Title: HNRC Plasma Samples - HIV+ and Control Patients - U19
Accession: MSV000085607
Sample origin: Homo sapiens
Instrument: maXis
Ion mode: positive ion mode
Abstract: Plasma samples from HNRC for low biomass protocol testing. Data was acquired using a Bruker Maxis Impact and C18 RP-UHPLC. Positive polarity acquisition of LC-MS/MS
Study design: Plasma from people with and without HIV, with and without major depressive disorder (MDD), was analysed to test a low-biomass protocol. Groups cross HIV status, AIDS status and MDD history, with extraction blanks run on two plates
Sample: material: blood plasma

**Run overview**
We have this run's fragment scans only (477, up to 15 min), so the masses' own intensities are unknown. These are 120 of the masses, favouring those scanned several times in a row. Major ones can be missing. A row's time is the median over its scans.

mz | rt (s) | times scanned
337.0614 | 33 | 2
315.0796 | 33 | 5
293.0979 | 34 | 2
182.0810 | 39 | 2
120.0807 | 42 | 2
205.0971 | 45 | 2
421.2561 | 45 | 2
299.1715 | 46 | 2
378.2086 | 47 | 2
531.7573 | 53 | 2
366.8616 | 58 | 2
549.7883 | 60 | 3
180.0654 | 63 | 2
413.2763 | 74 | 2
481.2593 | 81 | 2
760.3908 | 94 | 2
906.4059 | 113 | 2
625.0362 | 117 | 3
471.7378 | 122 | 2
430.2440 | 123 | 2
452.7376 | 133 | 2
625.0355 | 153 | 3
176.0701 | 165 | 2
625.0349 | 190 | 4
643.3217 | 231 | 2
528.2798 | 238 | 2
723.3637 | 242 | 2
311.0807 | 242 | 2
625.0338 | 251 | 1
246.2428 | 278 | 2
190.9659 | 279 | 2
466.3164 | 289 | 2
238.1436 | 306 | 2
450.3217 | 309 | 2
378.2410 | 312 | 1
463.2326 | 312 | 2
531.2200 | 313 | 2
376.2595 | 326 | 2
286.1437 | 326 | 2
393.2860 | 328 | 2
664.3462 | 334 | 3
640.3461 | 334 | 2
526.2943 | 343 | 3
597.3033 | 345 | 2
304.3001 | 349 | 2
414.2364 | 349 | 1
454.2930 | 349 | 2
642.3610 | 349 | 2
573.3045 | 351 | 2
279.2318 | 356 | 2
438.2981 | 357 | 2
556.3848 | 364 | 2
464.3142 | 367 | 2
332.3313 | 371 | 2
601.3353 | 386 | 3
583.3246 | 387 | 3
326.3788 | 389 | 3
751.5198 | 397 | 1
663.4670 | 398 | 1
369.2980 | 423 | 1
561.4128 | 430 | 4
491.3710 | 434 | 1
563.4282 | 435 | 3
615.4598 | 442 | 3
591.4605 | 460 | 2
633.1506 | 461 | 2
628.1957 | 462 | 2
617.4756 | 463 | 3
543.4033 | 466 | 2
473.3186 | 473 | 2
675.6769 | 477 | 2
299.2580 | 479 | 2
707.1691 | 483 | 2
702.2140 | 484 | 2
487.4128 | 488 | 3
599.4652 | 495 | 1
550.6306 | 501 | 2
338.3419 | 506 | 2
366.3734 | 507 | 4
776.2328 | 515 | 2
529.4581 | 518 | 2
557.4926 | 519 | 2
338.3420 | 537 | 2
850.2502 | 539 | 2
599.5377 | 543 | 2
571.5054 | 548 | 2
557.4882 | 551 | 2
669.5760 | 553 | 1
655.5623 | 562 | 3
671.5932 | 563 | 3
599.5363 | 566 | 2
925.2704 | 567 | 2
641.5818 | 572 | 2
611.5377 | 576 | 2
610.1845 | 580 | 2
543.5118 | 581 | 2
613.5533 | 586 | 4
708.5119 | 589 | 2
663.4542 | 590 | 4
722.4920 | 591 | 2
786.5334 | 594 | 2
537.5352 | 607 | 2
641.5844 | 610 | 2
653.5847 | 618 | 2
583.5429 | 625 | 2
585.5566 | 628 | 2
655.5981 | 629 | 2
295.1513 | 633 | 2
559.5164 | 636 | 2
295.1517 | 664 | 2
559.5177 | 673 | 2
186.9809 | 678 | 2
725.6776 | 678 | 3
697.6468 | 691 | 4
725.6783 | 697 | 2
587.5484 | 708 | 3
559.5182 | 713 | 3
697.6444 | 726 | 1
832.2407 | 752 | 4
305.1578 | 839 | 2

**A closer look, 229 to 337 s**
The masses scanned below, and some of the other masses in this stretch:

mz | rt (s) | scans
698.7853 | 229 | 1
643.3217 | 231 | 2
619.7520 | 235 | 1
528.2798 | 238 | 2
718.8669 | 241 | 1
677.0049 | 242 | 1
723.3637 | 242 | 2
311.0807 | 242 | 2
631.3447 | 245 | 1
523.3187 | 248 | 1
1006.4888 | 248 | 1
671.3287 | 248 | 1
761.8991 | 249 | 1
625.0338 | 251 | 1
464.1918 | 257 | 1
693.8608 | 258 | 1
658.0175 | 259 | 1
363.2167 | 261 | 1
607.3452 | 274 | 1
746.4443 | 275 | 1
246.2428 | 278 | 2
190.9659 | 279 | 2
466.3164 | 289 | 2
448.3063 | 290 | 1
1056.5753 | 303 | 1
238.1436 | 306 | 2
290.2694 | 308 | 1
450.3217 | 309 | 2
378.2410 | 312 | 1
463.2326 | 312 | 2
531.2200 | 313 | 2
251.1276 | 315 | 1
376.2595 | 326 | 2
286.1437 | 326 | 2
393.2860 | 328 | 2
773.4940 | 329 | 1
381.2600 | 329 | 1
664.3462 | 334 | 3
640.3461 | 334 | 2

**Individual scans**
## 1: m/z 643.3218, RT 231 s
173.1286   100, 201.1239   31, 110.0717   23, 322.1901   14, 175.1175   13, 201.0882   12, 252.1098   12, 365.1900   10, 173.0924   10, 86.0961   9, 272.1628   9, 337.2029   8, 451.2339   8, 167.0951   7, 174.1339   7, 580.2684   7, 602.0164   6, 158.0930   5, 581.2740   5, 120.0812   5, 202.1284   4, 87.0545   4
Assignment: Low-mass fragments fit 173.1286 C8H17N2O2+, 173.0924 C7H13N2O3+, 86.0961 C5H12N+. No formula scored well. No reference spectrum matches.

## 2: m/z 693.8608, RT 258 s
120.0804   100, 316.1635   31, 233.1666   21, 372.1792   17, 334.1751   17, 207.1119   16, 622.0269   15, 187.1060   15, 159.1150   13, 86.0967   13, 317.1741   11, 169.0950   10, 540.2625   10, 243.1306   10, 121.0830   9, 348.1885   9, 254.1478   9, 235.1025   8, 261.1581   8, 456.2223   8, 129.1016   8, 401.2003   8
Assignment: Low-mass fragments fit 120.0804 C8H10N+, 86.0967 C5H12N+. No formula scored well. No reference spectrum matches.

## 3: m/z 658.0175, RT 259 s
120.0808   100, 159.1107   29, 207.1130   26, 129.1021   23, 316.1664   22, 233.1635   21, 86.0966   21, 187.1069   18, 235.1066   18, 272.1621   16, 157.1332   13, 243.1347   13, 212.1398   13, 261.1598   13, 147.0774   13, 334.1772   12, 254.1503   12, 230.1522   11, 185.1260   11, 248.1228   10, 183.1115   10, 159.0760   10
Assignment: Low-mass fragments fit 159.0760 C6H11N2O3+, 157.1332 C8H17N2O+, 129.1021 C6H13N2O+, 120.0808 C8H10N+, 86.0966 C5H12N+. No formula scored well. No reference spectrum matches.

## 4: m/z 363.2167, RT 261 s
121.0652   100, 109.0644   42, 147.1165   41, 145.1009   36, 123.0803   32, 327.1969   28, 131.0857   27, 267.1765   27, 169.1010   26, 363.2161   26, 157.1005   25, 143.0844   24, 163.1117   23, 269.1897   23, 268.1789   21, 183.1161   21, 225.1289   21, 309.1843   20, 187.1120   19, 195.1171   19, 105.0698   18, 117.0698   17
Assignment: [M+H]+ of C21H30O5. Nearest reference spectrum Hydrocortisone, CC12CCC(=O)C=C1CCC1C2C(O)CC2(C)C1CCC2(O)C(=O)CO; the fit is partial, so an isomer is as likely. Belongs to Lipids and lipid-like molecules > Steroids and steroid derivatives.
Assigned peaks:
- 105.0698 = C8H9+
- 109.0644 = C7H9O+
- 121.0652 = C8H9O+
- 123.0803 = C8H11O+
- 131.0857 = C10H11+
- 145.1009 = C11H13+
- 147.1165 = C11H15+
- 157.1005 = C12H13+
- 163.1117 = C11H15O+
- 169.1010 = C13H13+
- 183.1161 = C14H15+
- 187.1120 = C13H15O+
- 195.1171 = C15H15+
- 269.1897 = C19H25O+ (loss of C2H6O4)
- 309.1843 = C21H25O2+ (loss of 3 H2O)
- 363.2161 = precursor

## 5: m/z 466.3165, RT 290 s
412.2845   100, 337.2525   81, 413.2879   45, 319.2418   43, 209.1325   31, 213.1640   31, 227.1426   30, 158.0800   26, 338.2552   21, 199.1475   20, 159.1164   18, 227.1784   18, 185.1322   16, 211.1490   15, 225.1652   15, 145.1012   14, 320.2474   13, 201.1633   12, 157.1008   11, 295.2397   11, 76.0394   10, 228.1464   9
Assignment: [M+H]+ of glycocholic acid (C26H43NO6); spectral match. CC(CCC(=O)NCC(=O)O)C1CCC2C3C(O)CC4CC(O)CCC4(C)C3CC(O)C12C Isomers are not excluded. Class: Lipids and lipid-like molecules / Steroids and steroid derivatives.
Assigned peaks:
- 145.1012 = C11H13+
- 157.1008 = C12H13+
- 159.1164 = C12H15+
- 185.1322 = C14H17+
- 199.1475 = C15H19+
- 201.1633 = C15H21+
- 209.1325 = C16H17+
- 213.1640 = C16H21+
- 227.1426 = C16H19O+
- 227.1784 = C17H23+
- 319.2418 = C24H31+
- 337.2525 = C24H33O+
- 412.2845 = C26H38NO3+ (loss of 3 H2O)

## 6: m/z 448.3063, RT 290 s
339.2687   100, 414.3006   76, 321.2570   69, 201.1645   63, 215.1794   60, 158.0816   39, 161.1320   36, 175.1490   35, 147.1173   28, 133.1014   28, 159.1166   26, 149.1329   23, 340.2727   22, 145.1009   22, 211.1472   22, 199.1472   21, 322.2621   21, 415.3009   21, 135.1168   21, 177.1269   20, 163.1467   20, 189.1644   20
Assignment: [M+H-H2O]+ of C26H43NO6; a weak lead is glycocholic acid, CC(CCC(=O)NCC(=O)O)C1CCC2C3C(O)CC4CC(O)CCC4(C)C3CC(O)C12C or something close to it. Estimated probability 0.66. Class: Steroids and steroid derivatives.
Assigned peaks:
- 133.1014 = C10H13+
- 135.1168 = C10H15+
- 145.1009 = C11H13+
- 147.1173 = C11H15+
- 149.1329 = C11H17+
- 158.0816 = C7H12NO3+
- 159.1166 = C12H15+
- 161.1320 = C12H17+
- 177.1269 = C12H17O+
- 189.1644 = C14H21+
- 199.1472 = C15H19+
- 201.1645 = C15H21+
- 211.1472 = C16H19+
- 215.1794 = C16H23+
- 321.2570 = C24H33+
- 339.2687 = C24H35O+

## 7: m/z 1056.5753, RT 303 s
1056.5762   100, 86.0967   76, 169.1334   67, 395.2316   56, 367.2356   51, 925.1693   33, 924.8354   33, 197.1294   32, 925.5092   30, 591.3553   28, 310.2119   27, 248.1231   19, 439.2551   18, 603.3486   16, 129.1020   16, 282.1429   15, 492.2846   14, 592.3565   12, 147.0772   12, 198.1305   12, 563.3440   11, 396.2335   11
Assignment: Low-mass fragments fit 169.1334 C9H17N2O+, 129.1020 C6H13N2O+, 86.0967 C5H12N+. No formula scored well. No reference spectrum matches.

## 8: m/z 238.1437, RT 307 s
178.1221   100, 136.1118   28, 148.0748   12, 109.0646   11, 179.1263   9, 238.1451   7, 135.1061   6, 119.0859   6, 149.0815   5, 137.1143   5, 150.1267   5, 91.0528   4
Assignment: C13H20NO3+; most likely C13H19NO3 as [M+H]+. No structure assigned. Estimated probability 0.85.
Assigned peaks:
- 109.0646 = C7H9O+
- 119.0859 = C9H11+
- 136.1118 = C9H14N+
- 148.0748 = C9H10NO+ (loss of C4H10O2)
- 150.1267 = C10H16N+ (loss of C3H4O3)
- 178.1221 = C11H16NO+ (loss of C2H4O2)
- 238.1451 = precursor

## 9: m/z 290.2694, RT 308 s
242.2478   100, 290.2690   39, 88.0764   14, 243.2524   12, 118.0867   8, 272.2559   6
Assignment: C16H36NO3+; most likely C16H35NO3 as [M+H]+. No structure assigned. Estimated probability 0.81. Class: Organonitrogen compounds.
Assigned peaks:
- 88.0764 = C4H10NO+
- 118.0867 = C5H12NO2+
- 242.2478 = C15H32NO+ (loss of CH4O2)
- 290.2690 = precursor
Possible structures for C16H35NO3 [M+H]+ (probability):
- 46% N,N-bis(2-hydroxyethyl)dodecan-1-amine oxide, CCCCCCCCCCCC[N+]([O-])(CCO)CCO
- 54% other

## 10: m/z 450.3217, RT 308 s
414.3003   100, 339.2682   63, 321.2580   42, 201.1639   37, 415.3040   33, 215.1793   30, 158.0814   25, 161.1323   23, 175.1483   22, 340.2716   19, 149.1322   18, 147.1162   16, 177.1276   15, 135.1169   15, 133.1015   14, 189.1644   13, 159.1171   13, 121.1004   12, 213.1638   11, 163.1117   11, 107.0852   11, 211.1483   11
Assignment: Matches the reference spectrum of Glycoursodeoxycholic acid. Formula C26H43NO5, ion [M+H]+, structure CC(CCC(=O)NCC(=O)O)C1CCC2C3C(O)CC4CC(O)CCC4(C)C3CCC12C. Could also be glycodeoxycholic acid (CC(CCC(=O)NCC(=O)O)C1CCC2C3CCC4CC(O)CCC4(C)C3CC(O)C12C). Belongs to Steroids and steroid derivatives.
Assigned peaks:
- 107.0852 = C8H11+
- 121.1004 = C9H13+
- 133.1015 = C10H13+
- 135.1169 = C10H15+
- 147.1162 = C11H15+
- 149.1322 = C11H17+
- 158.0814 = C7H12NO3+
- 159.1171 = C12H15+
- 161.1323 = C12H17+
- 163.1117 = C11H15O+
- 175.1483 = C13H19+
- 177.1276 = C12H17O+
- 189.1644 = C14H21+
- 201.1639 = C15H21+
- 211.1483 = C16H19+
- 213.1638 = C16H21+
- 215.1793 = C16H23+
- 321.2580 = C24H33+
- 339.2682 = C24H35O+
- 414.3003 = C26H40NO3+ (loss of 2 H2O)

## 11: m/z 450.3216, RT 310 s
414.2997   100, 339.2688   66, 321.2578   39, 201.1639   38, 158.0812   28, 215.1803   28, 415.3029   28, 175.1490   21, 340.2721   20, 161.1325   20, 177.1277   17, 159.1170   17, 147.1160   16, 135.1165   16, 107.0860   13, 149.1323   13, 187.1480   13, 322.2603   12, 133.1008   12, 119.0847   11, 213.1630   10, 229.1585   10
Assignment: [M+H]+ of C26H43NO5, probably Glycoursodeoxycholic acid, CC(CCC(=O)NCC(=O)O)C1CCC2C3C(O)CC4CC(O)CCC4(C)C3CCC12C. Estimated probability 0.84. Class: Steroids and steroid derivatives.
Assigned peaks:
- 107.0860 = C8H11+
- 119.0847 = C9H11+
- 133.1008 = C10H13+
- 135.1165 = C10H15+
- 147.1160 = C11H15+
- 149.1323 = C11H17+
- 158.0812 = C7H12NO3+ (piece *C(C)CCC(=O)NCC(=O)O)
- 159.1170 = C12H15+
- 161.1325 = C12H17+
- 177.1277 = C12H17O+
- 187.1480 = C14H19+
- 201.1639 = C15H21+
- 213.1630 = C16H21+
- 229.1585 = C16H21O+
- 321.2578 = C24H33+
- 339.2688 = C24H35O+
- 414.2997 = C26H40NO3+ (loss of 2 H2O)
Possible structures for C26H43NO5 [M+H]+ (probability):
- 84% Glycoursodeoxycholic acid, CC(CCC(=O)NCC(=O)O)C1CCC2C3C(O)CC4CC(O)CCC4(C)C3CCC12C
- 3% glycodeoxycholic acid, CC(CCC(=O)NCC(=O)O)C1CCC2C3CCC4CC(O)CCC4(C)C3CC(O)C12C
- 13% other

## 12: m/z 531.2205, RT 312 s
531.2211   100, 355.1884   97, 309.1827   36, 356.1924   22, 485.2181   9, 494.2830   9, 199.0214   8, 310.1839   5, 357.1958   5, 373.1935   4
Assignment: Ion formula probably C26H36NaO10+. Another ion of the same compound would help confirm this. Estimated probability 0.89.
Assigned peaks:
- 199.0214 = C6H8NaO6+
- 309.1827 = C19H26NaO2+
- 355.1884 = C20H28NaO4+
- 531.2211 = precursor

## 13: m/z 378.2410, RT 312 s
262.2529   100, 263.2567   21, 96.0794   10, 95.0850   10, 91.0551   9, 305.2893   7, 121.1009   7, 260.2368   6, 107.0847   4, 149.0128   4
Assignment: Low-mass fragments fit 121.1009 C9H13+, 95.0850 C7H11+. No formula scored well. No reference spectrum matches.

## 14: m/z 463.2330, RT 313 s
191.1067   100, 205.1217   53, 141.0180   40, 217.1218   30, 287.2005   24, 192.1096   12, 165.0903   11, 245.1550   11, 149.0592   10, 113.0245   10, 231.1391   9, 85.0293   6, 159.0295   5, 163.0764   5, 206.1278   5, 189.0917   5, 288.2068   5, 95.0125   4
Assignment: The ion is C25H35O8+. Estimated probability 0.98.
Assigned peaks:
- 85.0293 = C4H5O2+
- 95.0125 = C5H3O2+
- 141.0180 = C6H5O4+
- 149.0592 = C9H9O2+
- 159.0295 = C6H7O5+
- 165.0903 = C10H13O2+
- 189.0917 = C12H13O2+
- 191.1067 = C12H15O2+
- 205.1217 = C13H17O2+
- 217.1218 = C14H17O2+
- 287.2005 = C19H27O2+

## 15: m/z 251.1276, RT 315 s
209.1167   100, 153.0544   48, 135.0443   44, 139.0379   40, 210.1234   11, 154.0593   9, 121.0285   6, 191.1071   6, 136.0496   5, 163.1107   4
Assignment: C14H19O4+; most likely C14H18O4 as [M+H]+. No structure assigned. Estimated probability 0.79.
Assigned peaks:
- 121.0285 = C7H5O2+
- 135.0443 = C8H7O2+
- 139.0379 = C7H7O3+
- 153.0544 = C8H9O3+ (loss of C6H10O)
- 163.1107 = C11H15O+ (loss of C3H4O3)
- 191.1071 = C12H15O2+ (loss of C2H4O2)
- 209.1167 = C12H17O3+ (loss of C2H2O)

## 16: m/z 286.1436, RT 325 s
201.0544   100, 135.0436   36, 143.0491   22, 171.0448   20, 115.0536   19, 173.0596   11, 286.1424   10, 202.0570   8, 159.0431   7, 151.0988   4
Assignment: Level 2: Piperine | C17H19NO3 | [M+H]+ | O=C(C=CC=Cc1ccc2c(c1)OCO2)N1CCCCC1.
Assigned peaks:
- 115.0536 = C9H7+
- 135.0436 = C8H7O2+
- 143.0491 = C10H7O+
- 159.0431 = C10H7O2+
- 171.0448 = C11H7O2+
- 173.0596 = C11H9O2+ (piece *C=CC=Cc1ccc2c(c1)OCO2)
- 201.0544 = C12H9O3+ (piece *C(=O)C=CC=Cc1ccc2c(c1)OCO2)
- 286.1424 = precursor

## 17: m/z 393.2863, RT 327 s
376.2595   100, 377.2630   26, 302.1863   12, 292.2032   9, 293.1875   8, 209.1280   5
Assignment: [M+NH4]+ of C21H33N3O3; best candidate, uncertain: CC(C)(C)C(=O)Nc1cc(NC(=O)C(C)(C)C)cc(NC(=O)C(C)(C)C)c1. Estimated probability 0.67. Class: Benzene and substituted derivatives.
Assigned peaks:
- 209.1280 = C11H17N2O2+
- 302.1863 = C19H26O3+•
- 376.2595 = C21H34N3O3+ (loss of NH3)
Possible structures for C21H33N3O3 [M+NH4]+ (probability):
- 67% CC(C)(C)C(=O)Nc1cc(NC(=O)C(C)(C)C)cc(NC(=O)C(C)(C)C)c1
- 5% N-[3,5-bis(2-methylbutanoylamino)phenyl]-2-methylbutanamide, CCC(C)C(=O)Nc1cc(NC(=O)C(C)CC)cc(NC(=O)C(C)CC)c1
- 28% other

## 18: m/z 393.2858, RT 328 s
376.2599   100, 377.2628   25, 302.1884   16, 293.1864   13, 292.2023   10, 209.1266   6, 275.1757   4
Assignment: [M+NH4]+ of C21H33N3O3; best candidate, uncertain: CC(C)(C)C(=O)Nc1cc(NC(=O)C(C)(C)C)cc(NC(=O)C(C)(C)C)c1. Estimated probability 0.67.
Assigned peaks:
- 275.1757 = C16H23N2O2+
- 292.2023 = C16H26N3O2+
- 293.1864 = C16H25N2O3+
- 302.1884 = C19H26O3+•
- 376.2599 = C21H34N3O3+ (loss of NH3)
Possible structures for C21H33N3O3 [M+NH4]+ (probability):
- 67% CC(C)(C)C(=O)Nc1cc(NC(=O)C(C)(C)C)cc(NC(=O)C(C)(C)C)c1
- 5% N-[3,5-bis(2-methylbutanoylamino)phenyl]-2-methylbutanamide, CCC(C)C(=O)Nc1cc(NC(=O)C(C)CC)cc(NC(=O)C(C)CC)c1
- 28% other

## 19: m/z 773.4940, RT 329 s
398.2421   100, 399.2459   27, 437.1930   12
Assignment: Appears at about the same time as scan 17, and the two masses fit one molecule, C21H33N3O3, as [M+NH4]+ there and [2M+Na]+ here. That would make the ion C42H66N6NaO6+.

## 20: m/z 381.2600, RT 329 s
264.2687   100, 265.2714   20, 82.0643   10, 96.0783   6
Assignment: Candidate ion formulas, none certain: C18H41N2O2S2+ 0.10. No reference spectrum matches.

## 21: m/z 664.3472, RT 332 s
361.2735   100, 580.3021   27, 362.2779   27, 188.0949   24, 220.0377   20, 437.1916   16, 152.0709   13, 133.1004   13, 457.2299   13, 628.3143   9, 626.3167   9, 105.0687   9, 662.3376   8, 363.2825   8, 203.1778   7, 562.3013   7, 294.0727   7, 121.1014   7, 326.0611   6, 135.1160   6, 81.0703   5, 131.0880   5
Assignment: C31H55NO12P+; most likely C31H54NO12P as [M+H]+. No structure assigned. Estimated probability 0.74.
Assigned peaks:
- 81.0703 = C6H9+
- 121.1014 = C9H13+
- 133.1004 = C10H13+
- 135.1160 = C10H15+
- 152.0709 = C8H10NO2+
- 220.0377 = C7H11NO5P+
- 294.0727 = C10H17NO7P+
- 361.2735 = C23H37O3+
- 437.1916 = C19H34O9P+
- 457.2299 = C22H35NO9+•
- 562.3013 = C30H44NO9+
- 580.3021 = C30H47NO8P+
Possible structures for C31H54NO12P [M+H]+ (probability):
- 13% CCCCCC=CCC=CCC=CCC=CCCCC(=O)OC(CO)COP(=O)(O)OCCNCC1(O)OCC(O)C(O)C1O (in silico)
- 6% CCCCCC=CCC=CCC=CCC=CCCCC(=O)OCC(O)COP(=O)(O)OCCNCC1(O)OCC(O)C(O)C1O (in silico)
- 81% other

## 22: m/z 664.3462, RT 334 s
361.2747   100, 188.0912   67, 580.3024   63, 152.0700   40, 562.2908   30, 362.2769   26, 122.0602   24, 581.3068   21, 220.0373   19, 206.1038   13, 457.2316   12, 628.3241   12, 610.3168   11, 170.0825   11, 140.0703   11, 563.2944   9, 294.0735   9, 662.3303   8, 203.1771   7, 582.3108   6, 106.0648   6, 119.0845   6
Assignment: C31H55NO12P+; most likely C31H54NO12P as [M+H]+. No structure assigned. Estimated probability 0.81.
Assigned peaks:
- 106.0648 = C7H8N+
- 119.0845 = C9H11+
- 122.0602 = C7H8NO+
- 140.0703 = C7H10NO2+
- 152.0700 = C8H10NO2+
- 188.0912 = C8H14NO4+
- 220.0373 = C7H11NO5P+
- 294.0735 = C10H17NO7P+
- 361.2747 = C23H37O3+
- 457.2316 = C22H35NO9+•
- 562.2908 = C30H45NO7P+
- 580.3024 = C30H47NO8P+
- 628.3241 = C31H51NO10P+ (loss of 2 H2O)
Possible structures for C31H54NO12P [M+H]+ (probability):
- 13% CCCCCC=CCC=CCC=CCC=CCCCC(=O)OC(CO)COP(=O)(O)OCCNCC1(O)OCC(O)C(O)C1O (in silico)
- 6% CCCCCC=CCC=CCC=CCC=CCCCC(=O)OCC(O)COP(=O)(O)OCCNCC1(O)OCC(O)C(O)C1O (in silico)
- 81% other

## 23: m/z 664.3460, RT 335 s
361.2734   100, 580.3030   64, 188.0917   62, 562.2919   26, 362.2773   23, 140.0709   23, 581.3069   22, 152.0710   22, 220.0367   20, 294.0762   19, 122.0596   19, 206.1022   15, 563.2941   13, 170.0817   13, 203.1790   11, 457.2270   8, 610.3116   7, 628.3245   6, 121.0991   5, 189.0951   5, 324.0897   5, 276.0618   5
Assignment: C31H55NO12P+; most likely C31H54NO12P as [M+H]+. No structure assigned. Estimated probability 0.80.
Assigned peaks:
- 122.0596 = C7H8NO+
- 140.0709 = C7H10NO2+
- 152.0710 = C8H10NO2+
- 170.0817 = C8H12NO3+
- 188.0917 = C8H14NO4+
- 203.1790 = C15H23+
- 206.1022 = C8H16NO5+
- 220.0367 = C7H11NO5P+
- 276.0618 = C10H15NO6P+
- 294.0762 = C17H12NO4+
- 361.2734 = C23H37O3+
- 562.2919 = C30H45NO7P+
- 580.3030 = C30H47NO8P+
- 610.3116 = C31H49NO9P+ (loss of 3 H2O)
- 628.3245 = C31H51NO10P+ (loss of 2 H2O)
Possible structures for C31H54NO12P [M+H]+ (probability):
- 13% CCCCCC=CCC=CCC=CCC=CCCCC(=O)OC(CO)COP(=O)(O)OCCNCC1(O)OCC(O)C(O)C1O (in silico)
- 6% CCCCCC=CCC=CCC=CCC=CCCCC(=O)OCC(O)COP(=O)(O)OCCNCC1(O)OCC(O)C(O)C1O (in silico)
- 81% other

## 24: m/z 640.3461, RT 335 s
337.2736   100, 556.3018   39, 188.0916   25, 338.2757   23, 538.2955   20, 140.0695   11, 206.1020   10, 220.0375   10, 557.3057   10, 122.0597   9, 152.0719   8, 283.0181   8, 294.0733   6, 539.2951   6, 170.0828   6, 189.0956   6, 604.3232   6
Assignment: C29H55NO12P+; most likely C29H54NO12P as [M+H]+. No structure assigned. Estimated probability 0.97. Class: Glycerophospholipids.
Assigned peaks:
- 122.0597 = C7H8NO+
- 140.0695 = C7H10NO2+
- 188.0916 = C8H14NO4+
- 206.1020 = C8H16NO5+
- 220.0375 = C7H11NO5P+
- 294.0733 = C10H17NO7P+
- 337.2736 = C21H37O3+
- 556.3018 = C28H47NO8P+
- 604.3232 = C29H51NO10P+ (loss of 2 H2O)
Possible structures for C29H54NO12P [M+H]+ (probability):
- 44% CCCCCC=CCC=CCCCCCCCC(=O)OCC(O)COP(=O)(O)OCCNCC1(O)OCC(O)C(O)C1O
- 27% CCCCCC=CCC=CCCCCCCCC(=O)OC(CO)COP(=O)(O)OCCNCC1(O)OCC(O)C(O)C1O
- 6% Hexosyl LPE 18:2, CCCCCC=CCC=CCCCCCCCC(=O)OC(CO)COP(=O)(O)OCCNC1OC(CO)C(O)C(O)C1O
- 23% other

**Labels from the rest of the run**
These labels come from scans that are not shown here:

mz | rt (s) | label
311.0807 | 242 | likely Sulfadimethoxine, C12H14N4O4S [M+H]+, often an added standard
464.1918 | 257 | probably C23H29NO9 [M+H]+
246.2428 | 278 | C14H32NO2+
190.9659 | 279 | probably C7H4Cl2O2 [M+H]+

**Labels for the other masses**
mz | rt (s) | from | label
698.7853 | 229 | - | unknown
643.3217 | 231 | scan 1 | unknown
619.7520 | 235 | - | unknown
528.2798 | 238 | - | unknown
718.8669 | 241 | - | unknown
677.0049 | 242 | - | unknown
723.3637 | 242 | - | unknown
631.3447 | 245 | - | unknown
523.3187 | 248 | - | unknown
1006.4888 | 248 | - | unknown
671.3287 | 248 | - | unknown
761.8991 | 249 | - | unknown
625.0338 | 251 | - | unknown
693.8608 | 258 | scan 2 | unknown
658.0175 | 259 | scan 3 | unknown
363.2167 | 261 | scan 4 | tentatively Hydrocortisone or an isomer, C21H30O5 [M+H]+
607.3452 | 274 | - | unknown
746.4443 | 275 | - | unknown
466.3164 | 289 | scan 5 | putatively glycocholic acid, C26H43NO6 [M+H]+
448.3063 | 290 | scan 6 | tentatively glycocholic acid or an isomer, C26H43NO6 [M+H-H2O]+
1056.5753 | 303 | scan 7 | unknown
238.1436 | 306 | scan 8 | probably C13H19NO3 [M+H]+
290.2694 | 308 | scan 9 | probably C16H35NO3 [M+H]+
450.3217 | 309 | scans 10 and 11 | putatively Glycoursodeoxycholic acid or an isomer, C26H43NO5 [M+H]+
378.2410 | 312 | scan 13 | unknown
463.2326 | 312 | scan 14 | C25H35O8+
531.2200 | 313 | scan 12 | tentatively C26H36NaO10+
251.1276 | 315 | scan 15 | probably C14H18O4 [M+H]+
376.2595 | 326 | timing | probably [M+H]+ of the molecule that gives 393.2860 (C21H33N3O3), usually a lab contaminant
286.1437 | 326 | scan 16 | putatively Piperine, C17H19NO3 [M+H]+
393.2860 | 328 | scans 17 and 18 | tentatively CC(C)(C)C(=O)Nc1cc(NC(=O)C(C)(C)C)cc(NC(=O)C(C)(C)C)c1, C21H33N3O3 [M+NH4]+, usually a lab contaminant
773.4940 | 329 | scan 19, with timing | probably [2M+Na]+ of the molecule that gives 393.2860 (C21H33N3O3), usually a lab contaminant
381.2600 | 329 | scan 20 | unknown
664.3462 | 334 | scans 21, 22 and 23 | probably C31H54NO12P [M+H]+
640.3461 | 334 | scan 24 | probably C29H54NO12P [M+H]+

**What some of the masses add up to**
- At 328 s, 3 masses probably come from one molecule, tentatively CC(C)(C)C(=O)Nc1cc(NC(=O)C(C)(C)C)cc(NC(=O)C(C)(C)C)c1 (C21H33N3O3), usually a lab contaminant: 393.2860 [M+NH4]+, 376.2595 [M+H]+ and 773.4940 [2M+Na]+.